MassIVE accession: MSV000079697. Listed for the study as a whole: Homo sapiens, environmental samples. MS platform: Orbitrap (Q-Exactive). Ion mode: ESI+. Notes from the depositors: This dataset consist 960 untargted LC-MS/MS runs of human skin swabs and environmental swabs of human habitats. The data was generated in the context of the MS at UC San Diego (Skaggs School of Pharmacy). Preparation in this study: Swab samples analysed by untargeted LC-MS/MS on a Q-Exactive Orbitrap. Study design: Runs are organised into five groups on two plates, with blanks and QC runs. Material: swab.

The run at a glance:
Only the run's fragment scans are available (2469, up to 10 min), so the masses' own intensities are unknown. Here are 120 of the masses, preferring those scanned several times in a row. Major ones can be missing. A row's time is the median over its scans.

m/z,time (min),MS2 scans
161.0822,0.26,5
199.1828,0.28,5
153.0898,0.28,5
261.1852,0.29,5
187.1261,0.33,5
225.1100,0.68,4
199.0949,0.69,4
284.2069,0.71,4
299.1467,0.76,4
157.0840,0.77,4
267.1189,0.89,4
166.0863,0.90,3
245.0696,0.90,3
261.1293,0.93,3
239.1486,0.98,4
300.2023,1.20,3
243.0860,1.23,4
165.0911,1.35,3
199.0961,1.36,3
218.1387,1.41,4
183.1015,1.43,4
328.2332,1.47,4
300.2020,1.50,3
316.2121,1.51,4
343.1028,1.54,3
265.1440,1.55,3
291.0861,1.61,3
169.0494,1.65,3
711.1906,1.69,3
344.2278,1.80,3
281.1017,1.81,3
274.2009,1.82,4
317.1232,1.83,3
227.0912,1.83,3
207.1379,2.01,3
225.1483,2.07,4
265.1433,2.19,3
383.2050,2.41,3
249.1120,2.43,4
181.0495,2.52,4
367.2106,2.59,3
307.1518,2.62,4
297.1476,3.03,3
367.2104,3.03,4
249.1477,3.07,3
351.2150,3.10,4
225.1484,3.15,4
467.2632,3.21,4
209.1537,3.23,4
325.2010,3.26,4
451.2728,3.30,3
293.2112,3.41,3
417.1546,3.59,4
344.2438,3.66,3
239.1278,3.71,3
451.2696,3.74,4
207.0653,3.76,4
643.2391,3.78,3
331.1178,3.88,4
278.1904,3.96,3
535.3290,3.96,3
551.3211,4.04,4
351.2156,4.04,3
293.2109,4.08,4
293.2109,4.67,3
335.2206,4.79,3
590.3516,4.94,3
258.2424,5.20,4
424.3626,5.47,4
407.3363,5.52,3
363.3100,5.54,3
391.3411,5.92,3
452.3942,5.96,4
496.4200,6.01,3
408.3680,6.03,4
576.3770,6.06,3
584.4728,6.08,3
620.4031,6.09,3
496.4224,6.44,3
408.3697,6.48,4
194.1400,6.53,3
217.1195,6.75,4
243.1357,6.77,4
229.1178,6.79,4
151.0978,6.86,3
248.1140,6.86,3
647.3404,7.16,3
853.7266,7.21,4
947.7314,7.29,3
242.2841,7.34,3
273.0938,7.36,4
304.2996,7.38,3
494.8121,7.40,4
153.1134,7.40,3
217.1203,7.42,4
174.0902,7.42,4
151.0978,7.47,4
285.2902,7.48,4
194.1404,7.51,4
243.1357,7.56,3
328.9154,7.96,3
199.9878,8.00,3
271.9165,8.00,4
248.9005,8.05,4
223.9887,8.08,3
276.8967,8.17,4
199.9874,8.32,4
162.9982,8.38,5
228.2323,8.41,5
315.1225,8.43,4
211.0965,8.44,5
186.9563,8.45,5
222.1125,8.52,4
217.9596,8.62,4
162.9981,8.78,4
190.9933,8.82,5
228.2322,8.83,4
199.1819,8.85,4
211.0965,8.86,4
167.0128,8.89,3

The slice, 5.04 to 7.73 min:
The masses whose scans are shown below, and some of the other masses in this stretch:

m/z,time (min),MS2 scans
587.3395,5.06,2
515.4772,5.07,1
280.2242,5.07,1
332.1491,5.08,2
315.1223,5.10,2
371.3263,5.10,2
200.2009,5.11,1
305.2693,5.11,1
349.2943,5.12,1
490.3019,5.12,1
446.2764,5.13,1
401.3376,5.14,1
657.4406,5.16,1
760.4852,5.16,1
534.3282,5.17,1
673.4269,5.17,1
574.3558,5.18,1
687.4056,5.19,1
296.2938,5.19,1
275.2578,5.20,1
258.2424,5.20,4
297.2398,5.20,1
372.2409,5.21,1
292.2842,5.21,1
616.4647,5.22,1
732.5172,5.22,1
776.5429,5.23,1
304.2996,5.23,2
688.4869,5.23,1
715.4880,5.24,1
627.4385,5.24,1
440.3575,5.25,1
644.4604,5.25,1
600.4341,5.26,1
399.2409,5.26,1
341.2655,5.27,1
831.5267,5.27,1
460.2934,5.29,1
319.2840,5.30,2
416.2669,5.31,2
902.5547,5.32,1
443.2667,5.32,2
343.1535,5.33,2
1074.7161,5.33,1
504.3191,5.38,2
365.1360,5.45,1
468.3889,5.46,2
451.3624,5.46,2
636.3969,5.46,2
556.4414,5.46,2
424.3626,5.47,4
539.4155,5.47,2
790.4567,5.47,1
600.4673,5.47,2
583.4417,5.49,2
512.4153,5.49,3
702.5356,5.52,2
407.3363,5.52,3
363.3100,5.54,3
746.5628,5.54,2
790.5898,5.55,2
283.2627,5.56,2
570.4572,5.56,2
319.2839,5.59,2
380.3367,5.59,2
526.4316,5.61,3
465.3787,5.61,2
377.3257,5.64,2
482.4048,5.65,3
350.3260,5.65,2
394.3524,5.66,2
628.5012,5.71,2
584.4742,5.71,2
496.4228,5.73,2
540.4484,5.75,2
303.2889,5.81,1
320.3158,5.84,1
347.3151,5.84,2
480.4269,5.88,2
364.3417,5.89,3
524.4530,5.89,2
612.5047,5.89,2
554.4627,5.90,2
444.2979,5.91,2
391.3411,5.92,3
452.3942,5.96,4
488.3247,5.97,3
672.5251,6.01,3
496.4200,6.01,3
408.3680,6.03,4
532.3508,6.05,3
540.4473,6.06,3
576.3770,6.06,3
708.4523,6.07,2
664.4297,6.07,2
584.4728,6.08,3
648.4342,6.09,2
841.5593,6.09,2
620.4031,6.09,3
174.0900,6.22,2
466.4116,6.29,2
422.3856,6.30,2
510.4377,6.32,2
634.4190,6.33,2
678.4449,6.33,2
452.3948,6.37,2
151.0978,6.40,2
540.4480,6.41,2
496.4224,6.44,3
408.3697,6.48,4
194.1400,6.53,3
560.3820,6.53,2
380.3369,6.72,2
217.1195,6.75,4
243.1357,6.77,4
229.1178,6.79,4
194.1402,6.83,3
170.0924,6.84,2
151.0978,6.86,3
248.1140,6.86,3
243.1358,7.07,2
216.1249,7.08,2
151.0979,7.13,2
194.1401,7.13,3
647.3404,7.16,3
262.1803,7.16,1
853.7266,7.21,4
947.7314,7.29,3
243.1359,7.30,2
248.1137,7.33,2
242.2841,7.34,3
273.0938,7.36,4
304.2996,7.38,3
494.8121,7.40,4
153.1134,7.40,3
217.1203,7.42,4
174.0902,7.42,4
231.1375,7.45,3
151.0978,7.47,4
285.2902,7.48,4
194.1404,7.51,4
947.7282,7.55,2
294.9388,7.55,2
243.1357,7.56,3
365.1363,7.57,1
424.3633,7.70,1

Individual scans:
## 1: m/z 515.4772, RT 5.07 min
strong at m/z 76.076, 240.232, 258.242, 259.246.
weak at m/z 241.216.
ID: Ion formula C30H63N2O4+; adduct and structure open.
Annotated peaks: 76.076 = C3H10NO+; 240.232 = C15H30NO+; 241.216 = C15H29O2+; 258.242 = C15H32NO2+

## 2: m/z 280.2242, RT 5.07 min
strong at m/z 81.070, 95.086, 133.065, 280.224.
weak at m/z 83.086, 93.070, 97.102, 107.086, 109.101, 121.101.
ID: A weak lead: FA 12:0 amide of isopropanolamine, C15H31NO2, [M+Na]+. Another ion of the same compound would help confirm this.
Annotated peaks: 81.070 = C6H9+; 83.086 = C6H11+; 93.070 = C7H9+; 95.086 = C7H11+; 97.102 = C7H13+; 107.086 = C8H11+; 109.101 = C8H13+; 121.101 = C9H13+; 280.224 = C15H31NNaO2+ (precursor)

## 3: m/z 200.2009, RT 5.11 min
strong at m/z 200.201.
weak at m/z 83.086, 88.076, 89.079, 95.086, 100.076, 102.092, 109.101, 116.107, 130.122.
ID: Likely Dodecanamide, CCCCCCCCCCCC(N)=O or a close isomer (C12H25NO, [M+H]+).
Annotated peaks: 83.086 = C6H11+; 88.076 = C4H10NO+; 95.086 = C7H11+; 100.076 = C5H10NO+; 102.092 = C5H12NO+ (loss of C7H14); 109.101 = C8H13+; 116.107 = C6H14NO+ (loss of C6H12); 130.122 = C7H16NO+ (loss of C5H10); 200.201 = C12H26NO+ (precursor)

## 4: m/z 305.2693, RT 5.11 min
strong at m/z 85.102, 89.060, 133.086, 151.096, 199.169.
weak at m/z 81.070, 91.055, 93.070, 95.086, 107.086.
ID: [M+H]+ of C17H36O4; a weak lead is 2-[2-(2-undecoxyethoxy)ethoxy]ethanol, CCCCCCCCCCCOCCOCCOCCO or something close to it. Class: Organooxygen compounds. This scan alone may not settle the call.
Annotated peaks: 81.070 = C6H9+; 85.102 = C6H13+; 91.055 = C7H7+; 93.070 = C7H9+; 95.086 = C7H11+; 107.086 = C8H11+; 151.096 = C6H15O4+

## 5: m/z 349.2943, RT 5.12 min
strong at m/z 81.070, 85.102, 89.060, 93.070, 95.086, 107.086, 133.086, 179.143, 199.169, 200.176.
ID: C19H41O5+; most likely C19H40O5 as [M+H]+. No structure assigned. Class: Organooxygen compounds. This scan alone may not settle the call.
Annotated peaks: 81.070 = C6H9+; 85.102 = C6H13+; 93.070 = C7H9+; 95.086 = C7H11+; 107.086 = C8H11+; 179.143 = C12H19O+

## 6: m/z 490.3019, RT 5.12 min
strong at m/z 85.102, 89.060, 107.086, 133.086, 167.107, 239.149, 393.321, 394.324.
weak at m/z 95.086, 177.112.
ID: Best ion formula, uncertain: C21H48NO9S+. This scan alone may not settle the call.
Annotated peaks: 85.102 = C6H13+; 89.060 = C4H9O2+; 95.086 = C7H11+; 107.086 = C8H11+; 133.086 = C6H13O3+; 167.107 = C10H15O2+; 177.112 = C8H17O4+; 239.149 = C10H23O6+; 393.321 = C21H45O6+ (loss of H3NO3S)
Candidates for C21H44O9S [M+NH4]+, with the chance of each: CCCCCCCCCCCOCCOCCOCCOCCOCCOS(=O)(=O)O (in silico) (12%); not listed (88%)

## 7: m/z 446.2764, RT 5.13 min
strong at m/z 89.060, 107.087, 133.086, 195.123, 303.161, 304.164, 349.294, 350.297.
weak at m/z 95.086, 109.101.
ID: Best ion formula, uncertain: C19H44NO8S+. This scan alone may not settle the call.
Annotated peaks: 89.060 = C4H9O2+; 95.086 = C7H11+; 109.101 = C8H13+; 133.086 = C6H13O3+; 195.123 = C8H19O5+; 349.294 = C19H41O5+ (loss of H3NO3S)

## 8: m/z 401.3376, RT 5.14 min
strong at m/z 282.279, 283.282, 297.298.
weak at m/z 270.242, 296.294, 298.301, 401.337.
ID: Best ion formula, uncertain: C22H45N2O4+.
Annotated peaks: 270.242 = C16H32NO2+; 282.279 = C18H36NO+; 296.294 = C19H38NO+; 401.337 = C22H45N2O4+ (precursor)
Candidates for C22H44N2O4 [M+H]+, with the chance of each: CCCCCCCCCCCCCCCC(=O)NCCN(CCO)CC(=O)O (45%); not listed (55%)

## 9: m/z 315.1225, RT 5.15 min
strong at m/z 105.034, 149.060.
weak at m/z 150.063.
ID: Likely Diethylene glycol dibenzoate, O=C(OCCOCCOC(=O)c1ccccc1)c1ccccc1 or a close isomer (C18H18O5, [M+H]+).
Annotated peaks: 105.034 = C7H5O+; 149.060 = C9H9O2+
Candidates for C18H18O5 [M+H]+, with the chance of each: Diethylene glycol dibenzoate, O=C(OCCOCCOC(=O)c1ccccc1)c1ccccc1 (42%); not listed (58%)

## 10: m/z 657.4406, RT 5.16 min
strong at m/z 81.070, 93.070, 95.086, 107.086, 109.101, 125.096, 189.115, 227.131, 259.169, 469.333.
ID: Best ion formula, uncertain: C32H65O13+. This scan alone may not settle the call.
Annotated peaks: 81.070 = C6H9+; 93.070 = C7H9+; 95.086 = C7H11+; 107.086 = C8H11+; 109.101 = C8H13+; 125.096 = C8H13O+; 259.169 = C17H23O2+

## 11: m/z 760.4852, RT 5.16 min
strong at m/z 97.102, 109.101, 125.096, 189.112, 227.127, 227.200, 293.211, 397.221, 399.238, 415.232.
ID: C39H70NO13+; most likely C39H66O13 as [M+NH4]+. No structure assigned.
Annotated peaks: 97.102 = C7H13+; 109.101 = C8H13+; 125.096 = C8H13O+; 189.112 = C9H17O4+; 227.127 = C12H19O4+; 227.200 = C14H27O2+; 293.211 = C18H29O3+; 397.221 = C21H33O7+; 399.238 = C21H35O7+; 415.232 = C21H35O8+

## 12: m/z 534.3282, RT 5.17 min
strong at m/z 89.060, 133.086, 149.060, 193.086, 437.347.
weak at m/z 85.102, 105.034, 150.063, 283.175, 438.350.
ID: Fragments with one fitting formula: 133.086 C6H13O3+, 89.060 C4H9O2+, 85.102 C6H13+. Often a marker: 133.086 (polyethylene glycol unit), 89.060 (polyethylene glycol unit); isomers are possible. Formula: undetermined. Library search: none.

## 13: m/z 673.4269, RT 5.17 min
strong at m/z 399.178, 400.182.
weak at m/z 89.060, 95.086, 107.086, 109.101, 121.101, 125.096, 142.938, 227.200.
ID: Best ion formula, uncertain: C34H61N2O11+. Another ion of the same compound would help confirm this.
Annotated peaks: 89.060 = C4H9O2+; 95.086 = C7H11+; 107.086 = C8H11+; 109.101 = C8H13+; 121.101 = C9H13+; 125.096 = C8H13O+; 227.200 = C14H27O2+; 399.178 = C18H27N2O8+

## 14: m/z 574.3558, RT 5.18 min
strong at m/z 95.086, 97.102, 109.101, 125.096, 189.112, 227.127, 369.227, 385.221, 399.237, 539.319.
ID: Neutral losses: H2O + NH3 to 539.319. Fragments with one fitting formula: 125.096 C8H13O+, 109.101 C8H13+, 97.102 C7H13+, 95.086 C7H11+. Formula: undetermined. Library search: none.

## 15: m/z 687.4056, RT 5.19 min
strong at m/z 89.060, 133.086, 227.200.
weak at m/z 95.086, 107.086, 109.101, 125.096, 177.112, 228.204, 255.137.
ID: Fragments with one fitting formula: 133.086 C6H13O3+, 125.096 C8H13O+, 107.086 C8H11+, 95.086 C7H11+, 89.060 C4H9O2+. Often a marker: 133.086 (polyethylene glycol unit), 89.060 (polyethylene glycol unit); isomers are possible. Ranked ion formulas (unconfirmed): C34H59N2O12+ 0.14. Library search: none.

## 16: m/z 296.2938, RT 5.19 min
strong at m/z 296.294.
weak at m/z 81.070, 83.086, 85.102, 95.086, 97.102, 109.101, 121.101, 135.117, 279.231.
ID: Best ion formula, uncertain: C19H38NO+. This scan alone may not settle the call.
Annotated peaks: 81.070 = C6H9+; 83.086 = C6H11+; 85.102 = C6H13+; 95.086 = C7H11+; 97.102 = C7H13+; 109.101 = C8H13+; 121.101 = C9H13+; 135.117 = C10H15+; 296.294 = C19H38NO+ (precursor)

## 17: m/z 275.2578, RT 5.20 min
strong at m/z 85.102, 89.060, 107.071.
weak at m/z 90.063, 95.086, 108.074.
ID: Likely 2-(2-dodecoxyethoxy)ethanol, CCCCCCCCCCCCOCCOCCO or a close isomer (C16H34O3, [M+H]+). Class: Organooxygen compounds.
Annotated peaks: 85.102 = C6H13+; 95.086 = C7H11+; 107.071 = C4H11O3+

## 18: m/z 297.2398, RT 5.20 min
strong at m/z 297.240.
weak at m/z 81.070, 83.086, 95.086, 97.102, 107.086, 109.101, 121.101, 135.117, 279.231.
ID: Appears at about the same time as scan 17, and the two masses fit one molecule, C16H34O3, as [M+H]+ there and [M+Na]+ here. Likely 2-(2-dodecoxyethoxy)ethanol, CCCCCCCCCCCCOCCOCCO or a close isomer (C16H34O3, [M+Na]+). Class: Organooxygen compounds. Another ion of the same compound would help confirm this.
Annotated peaks: 81.070 = C6H9+; 83.086 = C6H11+; 95.086 = C7H11+; 97.102 = C7H13+; 107.086 = C8H11+; 109.101 = C8H13+; 121.101 = C9H13+; 135.117 = C10H15+; 297.240 = C16H34NaO3+ (precursor)

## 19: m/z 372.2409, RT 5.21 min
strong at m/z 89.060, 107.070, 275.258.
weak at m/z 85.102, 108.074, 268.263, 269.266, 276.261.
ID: Likely 2-(2-dodecoxyethoxy)ethyl hydrogen sulfate, CCCCCCCCCCCCOCCOCCOS(=O)(=O)O or a close isomer (C16H34O6S, [M+NH4]+). Class: Organic sulfuric acids and derivatives.
Annotated peaks: 85.102 = C6H13+; 89.060 = C4H9O2+; 107.070 = C4H11O3+; 275.258 = C16H35O3+ (loss of H3NO3S)

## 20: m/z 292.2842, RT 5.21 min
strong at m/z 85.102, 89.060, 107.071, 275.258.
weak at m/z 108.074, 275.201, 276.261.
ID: Elutes with scan 17, and the two masses fit one molecule, C16H34O3, as [M+H]+ there and [M+NH4]+ here. [M+NH4]+ of C16H34O3; a weak lead is 2-(2-dodecoxyethoxy)ethanol, CCCCCCCCCCCCOCCOCCO or something close to it. Class: Organooxygen compounds.
Annotated peaks: 85.102 = C6H13+; 107.071 = C4H11O3+; 275.258 = C16H35O3+ (loss of NH3)

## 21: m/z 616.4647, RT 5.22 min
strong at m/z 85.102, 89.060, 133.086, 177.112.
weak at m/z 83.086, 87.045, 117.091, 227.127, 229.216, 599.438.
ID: [M+NH4]+ of C30H62O11; a weak lead is CCCCCCCCCCOCCOCCOCCOCCOCCOCCOCCOCCOCCOCCO or something close to it. Class: Organooxygen compounds.
Annotated peaks: 83.086 = C6H11+; 85.102 = C6H13+; 87.045 = C4H7O2+; 89.060 = C4H9O2+; 117.091 = C6H13O2+; 133.086 = C6H13O3+; 177.112 = C8H17O4+; 227.127 = C12H19O4+; 229.216 = C14H29O2+; 599.438 = C30H63O11+ (loss of NH3)

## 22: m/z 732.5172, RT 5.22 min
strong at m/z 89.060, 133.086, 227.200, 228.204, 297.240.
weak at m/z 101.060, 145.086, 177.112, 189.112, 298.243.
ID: Best ion formula, uncertain: C36H75O14+. The selected precursor is its M+1 isotope peak.

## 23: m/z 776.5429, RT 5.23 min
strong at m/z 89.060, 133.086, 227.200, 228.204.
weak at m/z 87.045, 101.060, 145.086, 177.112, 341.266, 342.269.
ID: Best ion formula, uncertain: C38H79O15+. The selected precursor is its M+1 isotope peak.

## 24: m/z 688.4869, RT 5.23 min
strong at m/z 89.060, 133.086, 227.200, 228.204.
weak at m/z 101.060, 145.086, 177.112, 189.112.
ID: C33H70NO13+; most likely C33H66O13 as [M+NH4]+. No structure assigned.
Annotated peaks: 89.060 = C4H9O2+; 101.060 = C5H9O2+; 133.086 = C6H13O3+; 145.086 = C7H13O3+; 177.112 = C8H17O4+; 189.112 = C9H17O4+; 227.200 = C14H27O2+
Candidates for C33H66O13 [M+NH4]+, with the chance of each: CCCCCCCCCCCC(=O)OCCOCCOCCOCCOCCOCC(O)COCCOCCOCCOCCO (in silico) (9%); CCCCCCCCCCCC(=O)OCCOCCOCCOCCOCCOCCOCCOCCOCCOCC(O)CO (in silico) (5%); not listed (86%)

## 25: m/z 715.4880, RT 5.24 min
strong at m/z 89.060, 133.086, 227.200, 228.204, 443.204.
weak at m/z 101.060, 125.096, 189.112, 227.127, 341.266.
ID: Fragments with one fitting formula: 133.086 C6H13O3+, 125.096 C8H13O+, 101.060 C5H9O2+, 89.060 C4H9O2+. Often a marker: 133.086 (polyethylene glycol unit), 89.060 (polyethylene glycol unit); isomers are possible. Formula: undetermined. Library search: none.

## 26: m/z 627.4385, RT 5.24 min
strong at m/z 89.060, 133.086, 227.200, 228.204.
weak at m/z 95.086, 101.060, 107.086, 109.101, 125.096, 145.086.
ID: Ranked ion formulas (unconfirmed): C35H64O7P+ 0.59. The first would be C35H63O7P as [M+H]+. Assuming C35H64O7P+: peaks explained: 227.200 C14H27O2+, 145.086 C7H13O3+, 125.096 C8H13O+, 109.101 C8H13+, 107.086 C8H11+, 101.060 C5H9O2+, 95.086 C7H11+. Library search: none.

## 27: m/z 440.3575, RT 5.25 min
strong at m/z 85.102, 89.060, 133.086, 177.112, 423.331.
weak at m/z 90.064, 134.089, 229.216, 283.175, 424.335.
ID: [M+NH4]+ of C22H46O7; a weak lead is CCCCCCCCCCOCCOCCOCCOCCOCCOCCO or something close to it. Class: Organooxygen compounds.
Annotated peaks: 85.102 = C6H13+; 89.060 = C4H9O2+; 133.086 = C6H13O3+; 177.112 = C8H17O4+; 229.216 = C14H29O2+; 283.175 = C12H27O7+; 423.331 = C22H47O7+ (loss of NH3)
Candidates for C22H46O7 [M+NH4]+, with the chance of each: CCCCCCCCCCOCCOCCOCCOCCOCCOCCO (40%); CC(C)CCCCCCCOCCOCCOCCOCCOCCOCCO (6%); not listed (54%)

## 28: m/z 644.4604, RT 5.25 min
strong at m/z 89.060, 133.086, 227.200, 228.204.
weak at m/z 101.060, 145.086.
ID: C31H66NO12+; most likely C31H62O12 as [M+NH4]+. No structure assigned.
Annotated peaks: 89.060 = C4H9O2+; 101.060 = C5H9O2+; 133.086 = C6H13O3+; 145.086 = C7H13O3+; 227.200 = C14H27O2+
Candidates for C31H62O12 [M+NH4]+, with the chance of each: CCCCCCCCCCCC(=O)OCCOCCOCCOCCOCCOCCOCCOCCOCC(O)CO (21%); CCCCCCCCCCCC(=O)OCCOCCOCCOCCOCC(O)COCCOCCOCCOCCO (in silico) (6%); CCCCCCCCCCCC(=O)OCCOCC(O)COCCOCCOCCOCCOCCOCCOCCO (in silico) (5%); not listed (68%)

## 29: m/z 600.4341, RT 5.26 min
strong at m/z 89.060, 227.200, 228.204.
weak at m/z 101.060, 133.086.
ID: C29H62NO11+; most likely C29H58O11 as [M+NH4]+. No structure assigned.
Annotated peaks: 89.060 = C4H9O2+; 101.060 = C5H9O2+; 133.086 = C6H13O3+; 227.200 = C14H27O2+
Candidates for C29H58O11 [M+NH4]+, with the chance of each: CCCCCCCCCCCC(=O)OCCOCCOCCOCCOCC(O)COCCOCCOCCO (in silico) (5%); CCCCCCCCCCCC(=O)OCCOCC(O)COCCOCCOCCOCCOCCOCCO (in silico) (4%); CCCCCCCCCCCC(=O)OCCOCCOCCOCCOCCOCCOCCOCC(O)CO (in silico) (3%); CCCCCCCCCCCC(=O)OCCOCCOCCOCC(O)COCCOCCOCCOCCO (in silico) (3%); not listed (85%)

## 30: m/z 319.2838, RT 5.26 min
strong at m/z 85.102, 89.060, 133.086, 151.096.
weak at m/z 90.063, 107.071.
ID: Tentative: Triethylene Glycol Monododecyl Ether (C18H38O4, [M+H]+), O(CCOCCO)CCOCCCCCCCCCCCC, or a close isomer. The spectrum does not place double bonds or branches.
Annotated peaks: 85.102 = C6H13+; 107.071 = C4H11O3+; 151.096 = C6H15O4+

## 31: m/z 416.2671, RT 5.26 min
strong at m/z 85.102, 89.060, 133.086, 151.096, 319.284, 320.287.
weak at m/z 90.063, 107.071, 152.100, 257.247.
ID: Likely 2-[2-(2-dodecoxyethoxy)ethoxy]ethyl hydrogen sulfate, CCCCCCCCCCCCOCCOCCOCCOS(=O)(=O)O or a close isomer (C18H38O7S, [M+NH4]+). Class: Organic sulfuric acids and derivatives.
Annotated peaks: 85.102 = C6H13+; 89.060 = C4H9O2+; 107.071 = C4H11O3+; 133.086 = C6H13O3+; 151.096 = C6H15O4+; 257.247 = C16H33O2+; 319.284 = C18H39O4+ (loss of H3NO3S)

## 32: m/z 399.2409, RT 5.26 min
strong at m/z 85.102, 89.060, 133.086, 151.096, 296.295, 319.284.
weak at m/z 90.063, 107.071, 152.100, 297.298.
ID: Appears at about the same time as scan 31, and the two masses fit one molecule, C18H38O7S, as [M+NH4]+ there and [M+H]+ here. [M+H]+ of C18H38O7S; a weak lead is 2-[2-(2-dodecoxyethoxy)ethoxy]ethyl hydrogen sulfate, CCCCCCCCCCCCOCCOCCOCCOS(=O)(=O)O or something close to it. Class: Organic sulfuric acids and derivatives.
Annotated peaks: 85.102 = C6H13+; 89.060 = C4H9O2+; 107.071 = C4H11O3+; 133.086 = C6H13O3+; 151.096 = C6H15O4+; 319.284 = C18H39O4+ (loss of SO3)

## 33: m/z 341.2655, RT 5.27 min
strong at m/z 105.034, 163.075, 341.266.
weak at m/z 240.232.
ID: Appears at about the same time as scan 30, and together they fit one molecule, C18H38O4, as [M+H]+ there and [M+Na]+ here. The ion is then C18H38NaO4+.

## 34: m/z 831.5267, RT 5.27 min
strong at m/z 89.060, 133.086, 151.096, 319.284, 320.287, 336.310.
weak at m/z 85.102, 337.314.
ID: Fragments with one fitting formula: 133.086 C6H13O3+, 89.060 C4H9O2+. Often a marker: 133.086 (polyethylene glycol unit), 89.060 (polyethylene glycol unit); isomers are possible. Formula: undetermined. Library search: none.

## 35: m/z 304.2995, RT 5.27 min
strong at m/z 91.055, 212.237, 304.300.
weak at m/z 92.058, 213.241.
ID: [M]+ of C21H38N: Benzododecinium, CCCCCCCCCCCC[N+](C)(C)Cc1ccccc1, or an isomer much like it. Class: Benzene and substituted derivatives.
Annotated peaks: 91.055 = C7H7+; 212.237 = C14H30N+ (loss of C7H8); 304.300 = C21H38N+ (precursor)

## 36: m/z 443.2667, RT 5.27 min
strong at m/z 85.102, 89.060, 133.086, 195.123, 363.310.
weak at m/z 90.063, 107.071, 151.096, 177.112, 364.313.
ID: Likely CCCCCCCCCCCCOCCOCCOCCOCCOS(=O)(=O)O or a close isomer (C20H42O8S, [M+H]+). Class: Organic sulfuric acids and derivatives.
Annotated peaks: 85.102 = C6H13+; 89.060 = C4H9O2+; 107.071 = C4H11O3+; 133.086 = C6H13O3+; 151.096 = C6H15O4+; 177.112 = C8H17O4+; 195.123 = C8H19O5+; 363.310 = C20H43O5+ (loss of SO3)

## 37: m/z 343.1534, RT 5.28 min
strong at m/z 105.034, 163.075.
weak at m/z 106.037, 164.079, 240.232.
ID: Tentatively Di(propylene glycol) dibenzoate, CC(COCC(C)OC(=O)c1ccccc1)OC(=O)c1ccccc1 (C20H22O5, [M+H]+). Class: Benzene and substituted derivatives.
Annotated peaks: 105.034 = C7H5O+; 163.075 = C10H11O2+
Candidates for C20H22O5 [M+H]+, with the chance of each: Di(propylene glycol) dibenzoate, CC(COCC(C)OC(=O)c1ccccc1)OC(=O)c1ccccc1 (61%); 2-(2-benzoyloxypropoxy)propyl benzoate, CC(COC(=O)c1ccccc1)OCC(C)OC(=O)c1ccccc1 (11%); 3-(3-benzoyloxypropoxy)propyl benzoate, O=C(OCCCOCCCOC(=O)c1ccccc1)c1ccccc1 (10%); 2-(1-benzoyloxypropan-2-yloxy)propyl benzoate, CC(COC(=O)c1ccccc1)OC(C)COC(=O)c1ccccc1 (9%); not listed (9%)

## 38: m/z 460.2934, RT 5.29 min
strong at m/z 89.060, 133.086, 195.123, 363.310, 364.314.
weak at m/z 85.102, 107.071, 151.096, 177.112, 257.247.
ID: Comes out with scan 36, and together they fit one molecule, C20H42O8S, as [M+H]+ there and [M+NH4]+ here. Likely CCCCCCCCCCCCOCCOCCOCCOCCOS(=O)(=O)O or a close isomer (C20H42O8S, [M+NH4]+). Class: Organic sulfuric acids and derivatives.
Annotated peaks: 85.102 = C6H13+; 89.060 = C4H9O2+; 107.071 = C4H11O3+; 133.086 = C6H13O3+; 151.096 = C6H15O4+; 177.112 = C8H17O4+; 195.123 = C8H19O5+; 257.247 = C16H33O2+; 363.310 = C20H43O5+ (loss of H3NO3S)

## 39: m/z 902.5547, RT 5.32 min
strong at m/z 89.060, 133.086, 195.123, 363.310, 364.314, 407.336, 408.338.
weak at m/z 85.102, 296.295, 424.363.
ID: Elutes with scan 36, and the two masses fit one molecule, C20H42O8S, as [M+H]+ there and [2M+NH4]+ here. So this ion is probably C40H88NO16S2+.
Annotated peaks: 85.102 = C6H13+; 89.060 = C4H9O2+; 133.086 = C6H13O3+; 195.123 = C8H19O5+; 296.295 = C19H38NO+; 424.363 = C26H50NOS+

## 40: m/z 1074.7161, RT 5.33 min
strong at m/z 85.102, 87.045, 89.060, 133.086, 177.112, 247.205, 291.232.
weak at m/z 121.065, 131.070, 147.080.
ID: Fragments with one fitting formula: 133.086 C6H13O3+, 131.070 C6H11O3+, 121.065 C8H9O+, 89.060 C4H9O2+, 87.045 C4H7O2+, 85.102 C6H13+. Often a marker: 133.086 (polyethylene glycol unit), 89.060 (polyethylene glycol unit); isomers are possible. Formula: undetermined. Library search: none.

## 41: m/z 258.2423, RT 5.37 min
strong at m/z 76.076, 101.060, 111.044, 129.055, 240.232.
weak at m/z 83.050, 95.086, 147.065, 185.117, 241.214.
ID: C15H32NO2+; most likely C15H31NO2 as [M+H]+. No structure assigned. Class: Fatty Acyls.
Annotated peaks: 76.076 = C3H10NO+; 83.050 = C5H7O+; 95.086 = C7H11+; 101.060 = C5H9O2+; 240.232 = C15H30NO+ (loss of H2O)

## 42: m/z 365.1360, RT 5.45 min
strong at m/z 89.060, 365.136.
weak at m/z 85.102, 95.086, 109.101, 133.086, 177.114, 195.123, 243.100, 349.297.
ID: C20H22NaO5+; most likely C20H22O5 as [M+Na]+. No structure assigned.
Annotated peaks: 85.102 = C6H13+; 95.086 = C7H11+; 109.101 = C8H13+; 243.100 = C13H16NaO3+; 365.136 = C20H22NaO5+ (precursor)

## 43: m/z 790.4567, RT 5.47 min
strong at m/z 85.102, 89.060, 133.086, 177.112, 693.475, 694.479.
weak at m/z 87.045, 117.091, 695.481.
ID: Best ion formula, uncertain: C34H73NNaO15S+. Another ion of the same compound would help confirm this.
Annotated peaks: 85.102 = C6H13+; 87.045 = C4H7O2+; 89.060 = C4H9O2+; 117.091 = C6H13O2+; 133.086 = C6H13O3+; 177.112 = C8H17O4+; 693.475 = C34H70NaO12+ (loss of H3NO3S)

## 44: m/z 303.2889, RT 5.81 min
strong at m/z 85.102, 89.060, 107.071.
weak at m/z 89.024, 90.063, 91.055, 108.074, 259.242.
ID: [M+H]+ of C18H38O3; a weak lead is 2-(2-tetradecoxyethoxy)ethanol, CCCCCCCCCCCCCCOCCOCCO or something close to it.
Annotated peaks: 85.102 = C6H13+; 107.071 = C4H11O3+

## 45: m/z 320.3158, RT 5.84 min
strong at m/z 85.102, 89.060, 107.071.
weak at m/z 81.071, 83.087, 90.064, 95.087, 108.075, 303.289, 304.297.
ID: Elutes with scan 44, and the two masses fit one molecule, C18H38O3, as [M+H]+ there and [M+NH4]+ here. So this ion is probably C18H42NO3+.
Annotated peaks: 85.102 = C6H13+; 107.071 = C4H11O3+; 303.289 = C18H39O3+ (loss of NH3)
Candidates for C18H38O3 [M+NH4]+, with the chance of each: 2-(2-tetradecoxyethoxy)ethanol, CCCCCCCCCCCCCCOCCOCCO (25%); CC(C)CCCCCCCCCCCOCCOCCO (in silico) (4%); not listed (71%)

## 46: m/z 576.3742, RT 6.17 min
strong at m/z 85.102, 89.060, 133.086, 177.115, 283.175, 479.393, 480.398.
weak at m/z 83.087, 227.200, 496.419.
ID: Ion formula C26H58NO10S+; adduct and structure open. Class: Organic sulfuric acids and derivatives.
Annotated peaks: 85.102 = C6H13+; 89.060 = C4H9O2+; 133.086 = C6H13O3+; 177.115 = C11H15NO+•; 227.200 = C14H27O2+; 283.175 = C12H27O7+; 479.393 = C26H55O7+ (loss of H3NO3S)

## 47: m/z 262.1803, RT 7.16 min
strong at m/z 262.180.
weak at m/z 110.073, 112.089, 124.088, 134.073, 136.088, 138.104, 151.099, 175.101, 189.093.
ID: Ion formula C16H24NO2+; adduct and structure open.
Annotated peaks: 134.073 = C9H10O+•; 136.088 = C9H12O+•; 151.099 = C9H13NO+•; 262.180 = C16H24NO2+ (precursor)

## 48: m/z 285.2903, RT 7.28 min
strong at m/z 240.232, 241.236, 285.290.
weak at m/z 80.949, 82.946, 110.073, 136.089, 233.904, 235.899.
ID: [M+H]+ of C17H36N2O; a weak lead is N-[3-(Dimethylamino)propyl]dodecanamide, CCCCCCCCCCCC(=O)NCCCN(C)C or something close to it.
Annotated peaks: 240.232 = C15H30NO+ (loss of C2H7N); 285.290 = C17H37N2O+ (precursor)

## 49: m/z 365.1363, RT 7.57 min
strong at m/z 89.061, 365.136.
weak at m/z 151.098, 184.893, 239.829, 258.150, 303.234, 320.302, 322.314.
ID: Best ion formula, uncertain: C20H22NaO5+. This scan alone may not settle the call.

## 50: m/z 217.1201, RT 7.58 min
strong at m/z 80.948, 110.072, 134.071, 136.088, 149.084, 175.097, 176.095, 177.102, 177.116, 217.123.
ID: Fragments with one fitting formula: 134.071 C7H8N3+, 110.072 C5H8N3+. Often a marker: 110.072 (histidine immonium); isomers are possible. Formula: undetermined. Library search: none.

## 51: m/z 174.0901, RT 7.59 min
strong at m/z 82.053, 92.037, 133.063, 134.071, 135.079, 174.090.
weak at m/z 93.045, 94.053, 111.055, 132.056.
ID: Fragments with one fitting formula: 134.071 C7H8N3+, 132.056 C7H6N3+. Formula: undetermined. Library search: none.

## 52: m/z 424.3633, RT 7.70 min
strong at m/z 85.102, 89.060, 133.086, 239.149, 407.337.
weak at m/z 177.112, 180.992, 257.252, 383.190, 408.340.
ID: [M+NH4]+ of C22H46O6: Laureth-5, CCCCCCCCCCCCOCCOCCOCCOCCOCCO, or an isomer much like it. Class: Organooxygen compounds.
Annotated peaks: 85.102 = C6H13+; 239.149 = C10H23O6+; 407.337 = C22H47O6+ (loss of NH3)
Candidates for C22H46O6 [M+NH4]+, with the chance of each: Laureth-5, CCCCCCCCCCCCOCCOCCOCCOCCOCCO (40%); not listed (60%)

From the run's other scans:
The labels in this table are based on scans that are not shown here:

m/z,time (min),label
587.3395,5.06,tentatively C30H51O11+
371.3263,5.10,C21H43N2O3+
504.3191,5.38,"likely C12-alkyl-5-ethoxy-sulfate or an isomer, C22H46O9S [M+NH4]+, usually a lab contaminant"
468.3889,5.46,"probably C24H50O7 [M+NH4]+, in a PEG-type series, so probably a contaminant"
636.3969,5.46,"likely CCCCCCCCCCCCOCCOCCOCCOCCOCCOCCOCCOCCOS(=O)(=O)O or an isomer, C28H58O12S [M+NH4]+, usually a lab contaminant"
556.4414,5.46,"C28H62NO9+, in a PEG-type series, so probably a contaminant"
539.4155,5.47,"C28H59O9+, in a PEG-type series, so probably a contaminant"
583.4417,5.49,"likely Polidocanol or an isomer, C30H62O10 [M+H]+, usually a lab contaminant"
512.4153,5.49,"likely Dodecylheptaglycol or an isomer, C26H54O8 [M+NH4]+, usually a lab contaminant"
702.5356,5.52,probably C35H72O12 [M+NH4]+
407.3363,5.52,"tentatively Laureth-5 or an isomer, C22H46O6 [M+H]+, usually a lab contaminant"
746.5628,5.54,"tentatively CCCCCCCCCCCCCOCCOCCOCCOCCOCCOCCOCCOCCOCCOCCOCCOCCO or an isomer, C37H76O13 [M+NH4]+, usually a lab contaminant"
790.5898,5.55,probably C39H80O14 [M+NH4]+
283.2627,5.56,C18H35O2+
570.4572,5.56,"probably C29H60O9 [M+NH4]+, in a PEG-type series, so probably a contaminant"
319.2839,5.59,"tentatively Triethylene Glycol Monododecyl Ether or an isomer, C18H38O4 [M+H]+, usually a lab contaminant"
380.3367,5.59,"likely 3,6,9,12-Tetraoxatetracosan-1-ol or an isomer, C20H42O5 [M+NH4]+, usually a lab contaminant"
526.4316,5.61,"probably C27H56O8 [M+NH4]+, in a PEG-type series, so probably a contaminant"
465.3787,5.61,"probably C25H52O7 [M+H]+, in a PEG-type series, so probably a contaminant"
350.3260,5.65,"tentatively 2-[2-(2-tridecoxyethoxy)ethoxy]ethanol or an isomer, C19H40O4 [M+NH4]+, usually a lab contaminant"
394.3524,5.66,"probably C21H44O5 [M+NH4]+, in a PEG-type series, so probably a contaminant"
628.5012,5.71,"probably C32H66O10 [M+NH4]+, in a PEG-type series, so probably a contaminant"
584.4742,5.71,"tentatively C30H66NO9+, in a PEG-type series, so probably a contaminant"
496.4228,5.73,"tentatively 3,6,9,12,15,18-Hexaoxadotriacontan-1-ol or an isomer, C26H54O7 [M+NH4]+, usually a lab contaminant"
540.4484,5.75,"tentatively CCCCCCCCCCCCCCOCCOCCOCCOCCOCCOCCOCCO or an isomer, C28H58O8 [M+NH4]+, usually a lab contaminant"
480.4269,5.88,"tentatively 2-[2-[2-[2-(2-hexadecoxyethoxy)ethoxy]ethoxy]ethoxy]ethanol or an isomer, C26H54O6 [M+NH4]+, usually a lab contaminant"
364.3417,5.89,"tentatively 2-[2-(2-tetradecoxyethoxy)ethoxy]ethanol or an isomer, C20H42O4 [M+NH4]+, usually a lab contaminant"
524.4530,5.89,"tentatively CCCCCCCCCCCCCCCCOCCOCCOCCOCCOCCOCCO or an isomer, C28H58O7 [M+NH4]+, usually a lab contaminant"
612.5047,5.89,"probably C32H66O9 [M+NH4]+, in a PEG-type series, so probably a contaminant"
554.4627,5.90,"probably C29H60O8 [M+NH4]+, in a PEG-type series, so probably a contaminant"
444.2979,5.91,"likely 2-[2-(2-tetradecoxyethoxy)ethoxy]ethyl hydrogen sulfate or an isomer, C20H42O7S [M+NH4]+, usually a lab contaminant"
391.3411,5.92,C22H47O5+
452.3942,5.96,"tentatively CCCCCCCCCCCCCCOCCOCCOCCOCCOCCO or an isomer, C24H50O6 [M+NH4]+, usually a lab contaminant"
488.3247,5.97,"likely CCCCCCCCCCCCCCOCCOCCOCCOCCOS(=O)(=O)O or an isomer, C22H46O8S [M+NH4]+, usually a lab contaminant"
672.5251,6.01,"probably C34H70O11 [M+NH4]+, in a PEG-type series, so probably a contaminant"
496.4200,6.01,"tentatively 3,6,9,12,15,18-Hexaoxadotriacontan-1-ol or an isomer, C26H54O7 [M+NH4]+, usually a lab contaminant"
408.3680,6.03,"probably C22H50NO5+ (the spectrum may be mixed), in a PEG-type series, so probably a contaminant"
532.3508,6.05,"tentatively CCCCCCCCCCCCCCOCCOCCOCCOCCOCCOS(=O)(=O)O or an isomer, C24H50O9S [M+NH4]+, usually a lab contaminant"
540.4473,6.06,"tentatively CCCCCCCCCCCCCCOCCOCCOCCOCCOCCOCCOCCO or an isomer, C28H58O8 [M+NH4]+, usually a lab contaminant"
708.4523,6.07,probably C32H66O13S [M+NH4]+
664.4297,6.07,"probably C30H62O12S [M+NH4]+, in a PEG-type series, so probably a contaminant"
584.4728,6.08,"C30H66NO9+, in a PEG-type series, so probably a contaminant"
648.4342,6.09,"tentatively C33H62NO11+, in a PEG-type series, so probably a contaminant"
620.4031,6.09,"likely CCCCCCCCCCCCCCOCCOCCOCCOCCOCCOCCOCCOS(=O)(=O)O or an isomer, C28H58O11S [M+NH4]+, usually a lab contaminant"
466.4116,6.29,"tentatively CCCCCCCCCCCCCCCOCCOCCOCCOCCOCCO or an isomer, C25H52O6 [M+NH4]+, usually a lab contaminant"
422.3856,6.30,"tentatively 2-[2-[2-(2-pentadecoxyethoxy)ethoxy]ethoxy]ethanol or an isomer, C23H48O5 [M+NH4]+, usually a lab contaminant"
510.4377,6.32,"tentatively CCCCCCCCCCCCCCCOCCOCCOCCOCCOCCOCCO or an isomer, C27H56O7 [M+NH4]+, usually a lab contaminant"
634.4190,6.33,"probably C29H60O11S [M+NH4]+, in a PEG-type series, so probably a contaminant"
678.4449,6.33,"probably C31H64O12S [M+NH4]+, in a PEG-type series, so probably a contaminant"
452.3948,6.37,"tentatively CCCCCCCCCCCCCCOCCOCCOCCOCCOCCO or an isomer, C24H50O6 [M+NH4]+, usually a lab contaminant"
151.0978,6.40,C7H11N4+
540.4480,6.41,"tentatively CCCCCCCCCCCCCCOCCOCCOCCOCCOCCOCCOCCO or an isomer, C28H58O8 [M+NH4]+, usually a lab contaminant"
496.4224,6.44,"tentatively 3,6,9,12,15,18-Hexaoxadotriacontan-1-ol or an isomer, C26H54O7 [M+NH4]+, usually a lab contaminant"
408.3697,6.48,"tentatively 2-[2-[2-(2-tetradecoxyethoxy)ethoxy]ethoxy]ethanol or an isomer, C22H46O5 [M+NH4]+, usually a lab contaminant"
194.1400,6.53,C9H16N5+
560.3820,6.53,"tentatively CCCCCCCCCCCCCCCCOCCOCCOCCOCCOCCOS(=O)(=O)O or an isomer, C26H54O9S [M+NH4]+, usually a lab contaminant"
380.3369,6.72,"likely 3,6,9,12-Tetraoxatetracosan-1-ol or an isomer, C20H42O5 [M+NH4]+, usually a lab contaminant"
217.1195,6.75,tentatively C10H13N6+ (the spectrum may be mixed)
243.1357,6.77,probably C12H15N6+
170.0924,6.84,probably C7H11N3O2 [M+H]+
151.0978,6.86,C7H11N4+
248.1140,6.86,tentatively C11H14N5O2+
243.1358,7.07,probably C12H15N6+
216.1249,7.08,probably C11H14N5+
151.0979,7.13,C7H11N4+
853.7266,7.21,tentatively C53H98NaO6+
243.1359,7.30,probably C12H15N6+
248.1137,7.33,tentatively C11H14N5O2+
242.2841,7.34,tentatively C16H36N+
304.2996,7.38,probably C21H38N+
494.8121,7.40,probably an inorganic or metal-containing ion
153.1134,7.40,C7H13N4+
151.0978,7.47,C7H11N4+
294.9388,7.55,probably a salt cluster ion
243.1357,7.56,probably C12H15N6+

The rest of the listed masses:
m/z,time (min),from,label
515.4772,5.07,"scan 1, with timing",probably [2M+H]+ of the molecule that gives 280.2242 (tentatively FA 12:0 amide of isopropanolamine)
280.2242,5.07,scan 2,"tentatively FA 12:0 amide of isopropanolamine, C15H31NO2 [M+Na]+"
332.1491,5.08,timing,"probably [M+NH4]+ of the molecule that gives 315.1223 (likely Diethylene glycol dibenzoate or an isomer), usually a lab contaminant"
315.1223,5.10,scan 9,"likely Diethylene glycol dibenzoate or an isomer, C18H18O5 [M+H]+, usually a lab contaminant"
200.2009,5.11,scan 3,"likely Dodecanamide or an isomer, C12H25NO [M+H]+, usually a lab contaminant"
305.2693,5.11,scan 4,"tentatively 2-[2-(2-undecoxyethoxy)ethoxy]ethanol or an isomer, C17H36O4 [M+H]+, usually a lab contaminant"
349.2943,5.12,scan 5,probably C19H40O5 [M+H]+
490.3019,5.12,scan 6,tentatively C21H48NO9S+
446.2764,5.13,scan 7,tentatively C19H44NO8S+
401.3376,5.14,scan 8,tentatively C22H45N2O4+
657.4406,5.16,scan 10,tentatively C32H65O13+
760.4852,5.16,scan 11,probably C39H66O13 [M+NH4]+
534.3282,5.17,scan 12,unknown
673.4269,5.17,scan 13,tentatively C34H61N2O11+
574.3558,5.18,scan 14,unknown
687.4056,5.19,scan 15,unknown
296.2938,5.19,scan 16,tentatively C19H38NO+
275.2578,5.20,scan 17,"likely 2-(2-dodecoxyethoxy)ethanol or an isomer, C16H34O3 [M+H]+, usually a lab contaminant"
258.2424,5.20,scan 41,probably C15H31NO2 [M+H]+
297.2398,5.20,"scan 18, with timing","probably [M+Na]+ of the molecule that gives 275.2578 (likely 2-(2-dodecoxyethoxy)ethanol or an isomer), usually a lab contaminant"
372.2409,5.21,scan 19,"likely 2-(2-dodecoxyethoxy)ethyl hydrogen sulfate or an isomer, C16H34O6S [M+NH4]+, usually a lab contaminant"
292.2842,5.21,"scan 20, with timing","probably [M+NH4]+ of the molecule that gives 275.2578 (likely 2-(2-dodecoxyethoxy)ethanol or an isomer), usually a lab contaminant"
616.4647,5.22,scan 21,"tentatively CCCCCCCCCCOCCOCCOCCOCCOCCOCCOCCOCCOCCOCCO or an isomer, C30H62O11 [M+NH4]+, usually a lab contaminant"
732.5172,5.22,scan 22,perhaps an isotope peak of C36H75O14+
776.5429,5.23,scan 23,perhaps an isotope peak of C38H79O15+
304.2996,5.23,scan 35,"Benzododecinium or an isomer, C21H38N [M]+, usually a lab contaminant"
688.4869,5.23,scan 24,probably C33H66O13 [M+NH4]+
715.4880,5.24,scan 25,unknown
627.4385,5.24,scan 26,unknown
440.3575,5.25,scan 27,"tentatively CCCCCCCCCCOCCOCCOCCOCCOCCOCCO or an isomer, C22H46O7 [M+NH4]+, usually a lab contaminant"
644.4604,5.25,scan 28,probably C31H62O12 [M+NH4]+
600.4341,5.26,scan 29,probably C29H58O11 [M+NH4]+
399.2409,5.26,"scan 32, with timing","probably [M+H]+ of the molecule that gives 416.2669 (C18H38O7S), usually a lab contaminant"
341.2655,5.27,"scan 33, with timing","probably [M+Na]+ of the molecule that gives 319.2840 (tentatively Triethylene Glycol Monododecyl Ether or an isomer), usually a lab contaminant"
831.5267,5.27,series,"likely an ethoxylated polymer, one of a series 44.026 Da apart in neutral mass"
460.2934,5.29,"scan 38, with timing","probably [M+NH4]+ of the molecule that gives 443.2667 (likely CCCCCCCCCCCCOCCOCCOCCOCCOS(=O)(=O)O or an isomer), usually a lab contaminant"
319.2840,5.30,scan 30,"tentatively Triethylene Glycol Monododecyl Ether or an isomer, C18H38O4 [M+H]+, usually a lab contaminant"
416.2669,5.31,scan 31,"likely 2-[2-(2-dodecoxyethoxy)ethoxy]ethyl hydrogen sulfate or an isomer, C18H38O7S [M+NH4]+, usually a lab contaminant"
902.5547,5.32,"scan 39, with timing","probably [2M+NH4]+ of the molecule that gives 443.2667 (likely CCCCCCCCCCCCOCCOCCOCCOCCOS(=O)(=O)O or an isomer), usually a lab contaminant"
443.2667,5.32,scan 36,"likely CCCCCCCCCCCCOCCOCCOCCOCCOS(=O)(=O)O or an isomer, C20H42O8S [M+H]+, usually a lab contaminant"
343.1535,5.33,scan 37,"tentatively Di(propylene glycol) dibenzoate, C20H22O5 [M+H]+, usually a lab contaminant"
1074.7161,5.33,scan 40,unknown
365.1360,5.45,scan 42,probably C20H22O5 [M+Na]+
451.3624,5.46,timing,"probably [M+H]+ of the molecule that gives 468.3889 (C24H50O7), in a PEG-type series, so probably a contaminant"
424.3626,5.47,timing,"probably [M+NH4]+ of the molecule that gives 407.3363 (tentatively Laureth-5 or an isomer), usually a lab contaminant"
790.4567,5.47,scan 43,tentatively C34H73NNaO15S+
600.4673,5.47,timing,"probably [M+NH4]+ of the molecule that gives 583.4417 (likely Polidocanol or an isomer), usually a lab contaminant"
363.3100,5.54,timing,"probably [M+H]+ of the molecule that gives 380.3367 (likely 3,6,9,12-Tetraoxatetracosan-1-ol or an isomer), usually a lab contaminant"
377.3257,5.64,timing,"probably [M+H]+ of the molecule that gives 394.3524 (C21H44O5), in a PEG-type series, so probably a contaminant"
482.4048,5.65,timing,"probably [M+NH4]+ of the molecule that gives 465.3787 (C25H52O7), in a PEG-type series, so probably a contaminant"
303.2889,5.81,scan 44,"tentatively 2-(2-tetradecoxyethoxy)ethanol or an isomer, C18H38O3 [M+H]+, usually a lab contaminant"
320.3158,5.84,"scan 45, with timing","probably [M+NH4]+ of the molecule that gives 303.2889 (tentatively 2-(2-tetradecoxyethoxy)ethanol or an isomer), usually a lab contaminant"
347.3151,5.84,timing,"probably [M+H]+ of the molecule that gives 364.3417 (tentatively 2-[2-(2-tetradecoxyethoxy)ethoxy]ethanol or an isomer), usually a lab contaminant"
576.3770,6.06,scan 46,"C26H58NO10S+, in a PEG-type series, so probably a contaminant"
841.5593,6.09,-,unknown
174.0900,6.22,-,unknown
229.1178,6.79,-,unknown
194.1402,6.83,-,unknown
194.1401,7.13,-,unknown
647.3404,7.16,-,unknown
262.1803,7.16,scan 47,C16H24NO2+
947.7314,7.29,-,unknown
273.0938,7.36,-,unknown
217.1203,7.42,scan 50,unknown
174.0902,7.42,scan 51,unknown
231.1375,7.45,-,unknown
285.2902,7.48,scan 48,"tentatively N-[3-(Dimethylamino)propyl]dodecanamide or an isomer, C17H36N2O [M+H]+, usually a lab contaminant"
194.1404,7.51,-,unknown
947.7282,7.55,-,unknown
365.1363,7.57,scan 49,tentatively C20H22NaO5+
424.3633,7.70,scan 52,"Laureth-5 or an isomer, C22H46O6 [M+NH4]+, usually a lab contaminant"

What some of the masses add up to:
- At 5.07 min, 2 masses probably come from one molecule, tentatively FA 12:0 amide of isopropanolamine (C15H31NO2): 280.2242 [M+Na]+ and 515.4772 [2M+H]+.
- At 5.10 min, 2 masses probably come from one molecule, likely Diethylene glycol dibenzoate or an isomer (C18H18O5), usually a lab contaminant: 315.1223 [M+H]+ and 332.1491 [M+NH4]+.
- At 5.20 min, 3 masses probably come from one molecule, likely 2-(2-dodecoxyethoxy)ethanol or an isomer (C16H34O3), usually a lab contaminant: 275.2578 [M+H]+, 297.2398 [M+Na]+ and 292.2842 [M+NH4]+.
- At 5.30 min, 2 masses probably come from one molecule, tentatively Triethylene Glycol Monododecyl Ether or an isomer (C18H38O4), usually a lab contaminant: 319.2840 [M+H]+ and 341.2655 [M+Na]+.
- At 5.31 min, 2 masses probably come from one molecule, likely 2-[2-(2-dodecoxyethoxy)ethoxy]ethyl hydrogen sulfate or an isomer (C18H38O7S), usually a lab contaminant: 416.2669 [M+NH4]+ and 399.2409 [M+H]+.
- At 5.32 min, 3 masses probably come from one molecule, likely CCCCCCCCCCCCOCCOCCOCCOCCOS(=O)(=O)O or an isomer (C20H42O8S), usually a lab contaminant: 443.2667 [M+H]+, 460.2934 [M+NH4]+ and 902.5547 [2M+NH4]+.
- At 5.46 min, 2 masses probably come from one molecule, C24H50O7, in a PEG-type series, so probably a contaminant: 468.3889 [M+NH4]+ and 451.3624 [M+H]+.
- At 5.49 min, 2 masses probably come from one molecule, likely Polidocanol or an isomer (C30H62O10), usually a lab contaminant: 583.4417 [M+H]+ and 600.4673 [M+NH4]+.
- At 5.52 min, 2 masses probably come from one molecule, tentatively Laureth-5 or an isomer (C22H46O6), usually a lab contaminant: 407.3363 [M+H]+ and 424.3626 [M+NH4]+.
- At 5.59 min, 2 masses probably come from one molecule, likely 3,6,9,12-Tetraoxatetracosan-1-ol or an isomer (C20H42O5), usually a lab contaminant: 380.3367 [M+NH4]+ and 363.3100 [M+H]+.
- At 5.61 min, 2 masses probably come from one molecule, C25H52O7, in a PEG-type series, so probably a contaminant: 465.3787 [M+H]+ and 482.4048 [M+NH4]+.
- At 5.66 min, 2 masses probably come from one molecule, C21H44O5, in a PEG-type series, so probably a contaminant: 394.3524 [M+NH4]+ and 377.3257 [M+H]+.
- At 5.81 min, 2 masses probably come from one molecule, tentatively 2-(2-tetradecoxyethoxy)ethanol or an isomer (C18H38O3), usually a lab contaminant: 303.2889 [M+H]+ and 320.3158 [M+NH4]+.
- At 5.89 min, 2 masses probably come from one molecule, tentatively 2-[2-(2-tetradecoxyethoxy)ethoxy]ethanol or an isomer (C20H42O4), usually a lab contaminant: 364.3417 [M+NH4]+ and 347.3151 [M+H]+.